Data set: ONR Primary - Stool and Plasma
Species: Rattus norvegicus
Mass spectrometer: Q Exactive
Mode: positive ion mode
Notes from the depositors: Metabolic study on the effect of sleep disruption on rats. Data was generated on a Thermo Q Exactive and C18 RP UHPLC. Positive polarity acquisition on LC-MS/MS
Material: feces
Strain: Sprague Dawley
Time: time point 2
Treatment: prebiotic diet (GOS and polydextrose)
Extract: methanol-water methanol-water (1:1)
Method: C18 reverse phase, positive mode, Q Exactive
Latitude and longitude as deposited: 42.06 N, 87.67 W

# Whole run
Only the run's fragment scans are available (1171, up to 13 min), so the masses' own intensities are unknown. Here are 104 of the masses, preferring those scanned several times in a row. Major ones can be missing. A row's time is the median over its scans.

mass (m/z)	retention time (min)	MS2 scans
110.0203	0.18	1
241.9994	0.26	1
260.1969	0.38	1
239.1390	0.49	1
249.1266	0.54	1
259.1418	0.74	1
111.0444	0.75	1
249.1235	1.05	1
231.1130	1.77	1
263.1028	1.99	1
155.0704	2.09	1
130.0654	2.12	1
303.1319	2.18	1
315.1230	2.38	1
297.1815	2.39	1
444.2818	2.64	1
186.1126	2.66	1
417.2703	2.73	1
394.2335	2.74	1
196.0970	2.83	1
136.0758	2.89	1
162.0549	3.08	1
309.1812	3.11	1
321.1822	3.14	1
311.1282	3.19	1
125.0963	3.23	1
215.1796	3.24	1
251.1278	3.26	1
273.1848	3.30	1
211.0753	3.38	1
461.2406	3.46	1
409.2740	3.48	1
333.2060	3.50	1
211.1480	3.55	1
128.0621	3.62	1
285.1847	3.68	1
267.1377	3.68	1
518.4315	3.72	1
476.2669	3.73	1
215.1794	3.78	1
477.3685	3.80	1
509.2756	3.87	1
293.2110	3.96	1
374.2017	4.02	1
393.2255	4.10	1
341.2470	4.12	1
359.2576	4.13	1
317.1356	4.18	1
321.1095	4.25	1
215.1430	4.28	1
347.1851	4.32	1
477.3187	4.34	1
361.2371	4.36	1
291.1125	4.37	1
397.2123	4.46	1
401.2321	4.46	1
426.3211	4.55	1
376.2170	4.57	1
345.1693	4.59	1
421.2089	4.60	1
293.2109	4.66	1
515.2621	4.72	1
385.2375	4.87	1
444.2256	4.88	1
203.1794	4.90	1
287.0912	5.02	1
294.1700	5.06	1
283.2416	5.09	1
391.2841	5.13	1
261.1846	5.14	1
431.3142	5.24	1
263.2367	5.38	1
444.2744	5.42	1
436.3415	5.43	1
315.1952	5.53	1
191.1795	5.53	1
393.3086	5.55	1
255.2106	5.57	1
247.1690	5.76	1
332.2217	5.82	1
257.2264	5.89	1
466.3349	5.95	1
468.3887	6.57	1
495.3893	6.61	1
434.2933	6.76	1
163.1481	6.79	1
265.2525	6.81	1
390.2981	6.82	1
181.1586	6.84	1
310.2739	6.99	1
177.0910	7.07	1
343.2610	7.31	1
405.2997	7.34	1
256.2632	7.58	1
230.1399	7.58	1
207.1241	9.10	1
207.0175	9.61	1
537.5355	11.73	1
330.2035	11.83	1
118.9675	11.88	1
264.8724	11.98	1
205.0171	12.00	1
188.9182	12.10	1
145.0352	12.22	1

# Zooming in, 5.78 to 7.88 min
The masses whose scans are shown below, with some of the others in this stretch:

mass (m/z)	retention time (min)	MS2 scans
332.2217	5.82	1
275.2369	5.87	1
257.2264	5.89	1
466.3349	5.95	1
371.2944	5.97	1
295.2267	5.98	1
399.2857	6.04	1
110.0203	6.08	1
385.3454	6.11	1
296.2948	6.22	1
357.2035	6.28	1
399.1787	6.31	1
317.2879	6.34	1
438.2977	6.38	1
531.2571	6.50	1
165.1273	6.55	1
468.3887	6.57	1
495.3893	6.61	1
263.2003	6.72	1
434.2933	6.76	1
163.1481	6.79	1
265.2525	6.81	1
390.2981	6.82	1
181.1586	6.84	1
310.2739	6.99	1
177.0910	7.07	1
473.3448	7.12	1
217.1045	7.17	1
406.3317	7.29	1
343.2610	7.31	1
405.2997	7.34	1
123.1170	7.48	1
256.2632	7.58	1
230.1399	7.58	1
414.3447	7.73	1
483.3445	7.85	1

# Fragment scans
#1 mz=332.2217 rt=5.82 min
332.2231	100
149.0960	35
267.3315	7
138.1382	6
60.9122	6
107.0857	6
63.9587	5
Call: Ion formula probably C20H30NO3+. Estimated probability 0.82.
Peak assignments: 107.0857 C8H11+; 149.0960 C10H13O+; 332.2231 C20H30NO3+ precursor

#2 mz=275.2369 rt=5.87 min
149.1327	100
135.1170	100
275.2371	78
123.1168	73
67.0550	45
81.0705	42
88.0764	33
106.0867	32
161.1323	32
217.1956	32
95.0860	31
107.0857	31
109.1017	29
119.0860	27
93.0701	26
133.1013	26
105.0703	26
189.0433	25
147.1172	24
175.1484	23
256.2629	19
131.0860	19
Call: C19H31O+; most likely C19H30O as [M+H]+. No structure assigned. Estimated probability 0.70.
Structure candidates for C19H30O [M+H]+, most likely first: Androstenol, CC12C=CCC1C1CCC3CC(O)CCC3(C)C1CC2 (26%); none of these (74%)
Peak assignments: 67.0550 C5H7+; 81.0705 C6H9+; 93.0701 C7H9+; 95.0860 C7H11+; 105.0703 C8H9+; 107.0857 C8H11+; 109.1017 C8H13+; 119.0860 C9H11+; 123.1168 C9H15+; 131.0860 C10H11+; 133.1013 C10H13+; 135.1170 C10H15+; 147.1172 C11H15+; 149.1327 C11H17+; 161.1323 C12H17+; 175.1484 C13H19+; 217.1956 C16H25+; 275.2371 C19H31O+ precursor

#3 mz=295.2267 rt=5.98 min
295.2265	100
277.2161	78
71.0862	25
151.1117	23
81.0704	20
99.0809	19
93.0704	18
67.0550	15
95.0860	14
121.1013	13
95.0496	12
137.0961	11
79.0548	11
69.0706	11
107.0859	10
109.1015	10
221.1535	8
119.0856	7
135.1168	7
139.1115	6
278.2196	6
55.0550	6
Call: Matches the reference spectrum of FA 18:3;O: C18H30O3, ion [M+H]+.
Peak assignments: 55.0550 C4H7+; 67.0550 C5H7+; 69.0706 C5H9+; 71.0862 C5H11+; 79.0548 C6H7+; 81.0704 C6H9+; 93.0704 C7H9+; 95.0496 C6H7O+; 95.0860 C7H11+; 99.0809 C6H11O+; 107.0859 C8H11+; 109.1015 C8H13+; 119.0856 C9H11+; 121.1013 C9H13+; 135.1168 C10H15+; 137.0961 C9H13O+; 151.1117 C10H15O+; 277.2161 C18H29O2+; 295.2265 C18H31O3+ precursor

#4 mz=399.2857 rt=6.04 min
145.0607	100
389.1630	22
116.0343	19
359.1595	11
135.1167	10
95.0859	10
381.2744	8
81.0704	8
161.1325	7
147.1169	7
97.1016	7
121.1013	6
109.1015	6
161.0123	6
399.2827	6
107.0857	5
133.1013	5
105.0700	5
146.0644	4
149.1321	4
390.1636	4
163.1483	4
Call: Ion formula probably C21H39N2O5+. Estimated probability 0.90. Likely class: Carboxylic acids and derivatives. This scan alone may not settle the call.
Peak assignments: 81.0704 C6H9+; 95.0859 C7H11+; 97.1016 C7H13+; 105.0700 C8H9+; 107.0857 C8H11+; 109.1015 C8H13+; 116.0343 C4H6NO3+; 121.1013 C9H13+; 133.1013 C10H13+; 135.1167 C10H15+; 145.0607 C5H9N2O3+; 147.1169 C11H15+; 149.1321 C11H17+; 161.1325 C12H17+; 381.2744 C21H37N2O4+; 399.2827 C21H39N2O5+ precursor

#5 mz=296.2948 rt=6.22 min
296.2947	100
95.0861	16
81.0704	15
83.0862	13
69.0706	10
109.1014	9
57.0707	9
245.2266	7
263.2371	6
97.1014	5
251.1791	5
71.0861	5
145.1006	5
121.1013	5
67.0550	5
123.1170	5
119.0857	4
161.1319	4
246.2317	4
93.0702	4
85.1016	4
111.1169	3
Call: Ion formula C19H38NO+; adduct and structure open. Estimated probability 0.99.
Peak assignments: 57.0707 C4H9+; 67.0550 C5H7+; 69.0706 C5H9+; 71.0861 C5H11+; 81.0704 C6H9+; 83.0862 C6H11+; 85.1016 C6H13+; 93.0702 C7H9+; 95.0861 C7H11+; 97.1014 C7H13+; 109.1014 C8H13+; 111.1169 C8H15+; 119.0857 C9H11+; 121.1013 C9H13+; 123.1170 C9H15+; 161.1319 C12H17+; 296.2947 C19H38NO+ precursor

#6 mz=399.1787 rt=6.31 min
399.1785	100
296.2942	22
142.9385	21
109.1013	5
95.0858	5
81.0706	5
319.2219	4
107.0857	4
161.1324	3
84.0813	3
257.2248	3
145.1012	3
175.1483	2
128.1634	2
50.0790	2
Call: Mass differences fit SO3 to 319.2219. Low-mass fragments fit 161.1324 C12H17+, 145.1012 C11H13+, 109.1013 C8H13+, 107.0857 C8H11+, 95.0858 C7H11+, 84.0813 C5H10N+.

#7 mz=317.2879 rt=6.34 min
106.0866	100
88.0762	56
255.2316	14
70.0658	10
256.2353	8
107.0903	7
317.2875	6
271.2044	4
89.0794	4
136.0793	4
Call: [M+H]+ of C18H37NO3; a weak lead is N,N-bis(2-hydroxyethyl)tetradecanamide, CCCCCCCCCCCCCC(=O)N(CCO)CCO or something close to it. What was isolated is the M+1 isotope of that ion. Estimated probability 0.58.

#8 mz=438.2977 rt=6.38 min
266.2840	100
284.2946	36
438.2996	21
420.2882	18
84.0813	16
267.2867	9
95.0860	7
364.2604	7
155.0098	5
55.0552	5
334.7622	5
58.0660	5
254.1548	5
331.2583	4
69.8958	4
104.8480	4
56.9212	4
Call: Probably LPE O-16:1, C21H44NO6P, as [M+H]+. Estimated probability 0.90.
Peak assignments: 55.0552 C4H7+; 58.0660 C3H8N+; 84.0813 C5H10N+; 95.0860 C7H11+; 155.0098 C3H8O5P+; 266.2840 C18H36N+; 284.2946 C18H38NO+; 420.2882 C21H43NO5P+; 438.2996 C21H45NO6P+ precursor

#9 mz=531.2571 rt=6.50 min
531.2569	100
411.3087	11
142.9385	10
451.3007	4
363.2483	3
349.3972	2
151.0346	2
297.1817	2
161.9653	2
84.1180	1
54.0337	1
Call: Mass differences fit SO3 to 451.3007. Low-mass fragments fit 54.0337 C3H4N+.

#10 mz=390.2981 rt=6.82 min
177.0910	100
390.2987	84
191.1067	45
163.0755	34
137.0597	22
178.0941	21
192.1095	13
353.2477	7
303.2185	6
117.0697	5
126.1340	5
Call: Tentatively the lipid FA 18:2 amide of diethanolamine (C22H41NO3, [M+Na]+). This ion alone may not settle the call. Estimated probability 0.64.
Peak assignments: 117.0697 C9H9+; 137.0597 C8H9O2+; 163.0755 C10H11O2+; 177.0910 C11H13O2+; 191.1067 C12H15O2+; 390.2987 C22H41NNaO3+ precursor

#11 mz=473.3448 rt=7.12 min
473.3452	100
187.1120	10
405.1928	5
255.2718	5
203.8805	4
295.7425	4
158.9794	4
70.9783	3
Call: Ion formula C24H50NaO7+; adduct and structure open. This ion alone may not settle the call.

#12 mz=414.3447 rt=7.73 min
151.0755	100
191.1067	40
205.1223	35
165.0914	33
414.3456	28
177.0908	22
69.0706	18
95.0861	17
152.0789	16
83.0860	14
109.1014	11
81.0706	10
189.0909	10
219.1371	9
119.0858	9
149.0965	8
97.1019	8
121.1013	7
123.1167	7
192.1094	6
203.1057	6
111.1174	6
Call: [M+H]+ of C28H44O2; a weak lead is CC(C)=CCCC(C)CCCC(C)=CCCC1(C)CCc2cc(O)c(C)c(C)c2O1 or something close to it. What was isolated is the M+1 isotope of that ion. Estimated probability 0.50.

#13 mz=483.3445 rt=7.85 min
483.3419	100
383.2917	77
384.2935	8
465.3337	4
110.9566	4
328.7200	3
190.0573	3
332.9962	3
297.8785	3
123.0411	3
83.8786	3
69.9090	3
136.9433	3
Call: Ranked ion formulas (unconfirmed): C24H52O7P+, score 0.65. The first would be C24H51O7P as [M+H]+. If C24H52O7P+: fragments: 465.3337 C24H50O6P+, 383.2917 C19H44O5P+.

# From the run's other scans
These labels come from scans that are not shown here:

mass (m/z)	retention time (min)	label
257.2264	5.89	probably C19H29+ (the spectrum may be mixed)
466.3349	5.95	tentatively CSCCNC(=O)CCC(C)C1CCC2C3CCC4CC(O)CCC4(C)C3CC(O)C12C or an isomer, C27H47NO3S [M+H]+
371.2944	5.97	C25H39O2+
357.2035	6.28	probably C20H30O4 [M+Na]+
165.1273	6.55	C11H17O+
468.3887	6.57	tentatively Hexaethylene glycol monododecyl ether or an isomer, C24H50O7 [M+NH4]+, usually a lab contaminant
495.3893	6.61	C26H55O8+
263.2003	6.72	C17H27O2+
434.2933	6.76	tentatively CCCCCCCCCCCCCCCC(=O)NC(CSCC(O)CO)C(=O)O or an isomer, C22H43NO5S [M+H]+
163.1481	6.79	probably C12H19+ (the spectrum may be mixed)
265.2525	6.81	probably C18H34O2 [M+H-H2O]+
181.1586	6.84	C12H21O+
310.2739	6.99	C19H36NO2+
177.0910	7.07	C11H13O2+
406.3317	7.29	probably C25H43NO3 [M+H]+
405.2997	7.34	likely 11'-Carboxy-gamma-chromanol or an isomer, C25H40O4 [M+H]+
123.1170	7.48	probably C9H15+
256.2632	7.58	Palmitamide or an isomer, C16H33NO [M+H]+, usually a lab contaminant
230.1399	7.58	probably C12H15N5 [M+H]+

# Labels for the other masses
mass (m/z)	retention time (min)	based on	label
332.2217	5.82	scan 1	tentatively C20H30NO3+
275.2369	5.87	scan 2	probably C19H30O [M+H]+
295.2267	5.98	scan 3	putatively FA 18:3;O, C18H30O3 [M+H]+
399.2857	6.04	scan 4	tentatively C21H39N2O5+
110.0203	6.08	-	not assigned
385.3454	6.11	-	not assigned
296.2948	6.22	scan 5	C19H38NO+
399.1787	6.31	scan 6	not assigned
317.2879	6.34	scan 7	perhaps an isotope peak of C18H38NO3+
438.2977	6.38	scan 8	likely LPE O-16:1, C21H44NO6P [M+H]+
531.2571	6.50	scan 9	not assigned
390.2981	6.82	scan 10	tentatively FA 18:2 amide of diethanolamine, C22H41NO3 [M+Na]+, usually a lab contaminant
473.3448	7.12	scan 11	probably C24H50NaO7+
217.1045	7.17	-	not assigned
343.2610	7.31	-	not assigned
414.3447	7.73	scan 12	perhaps an isotope peak of C28H45O2+
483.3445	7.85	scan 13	not assigned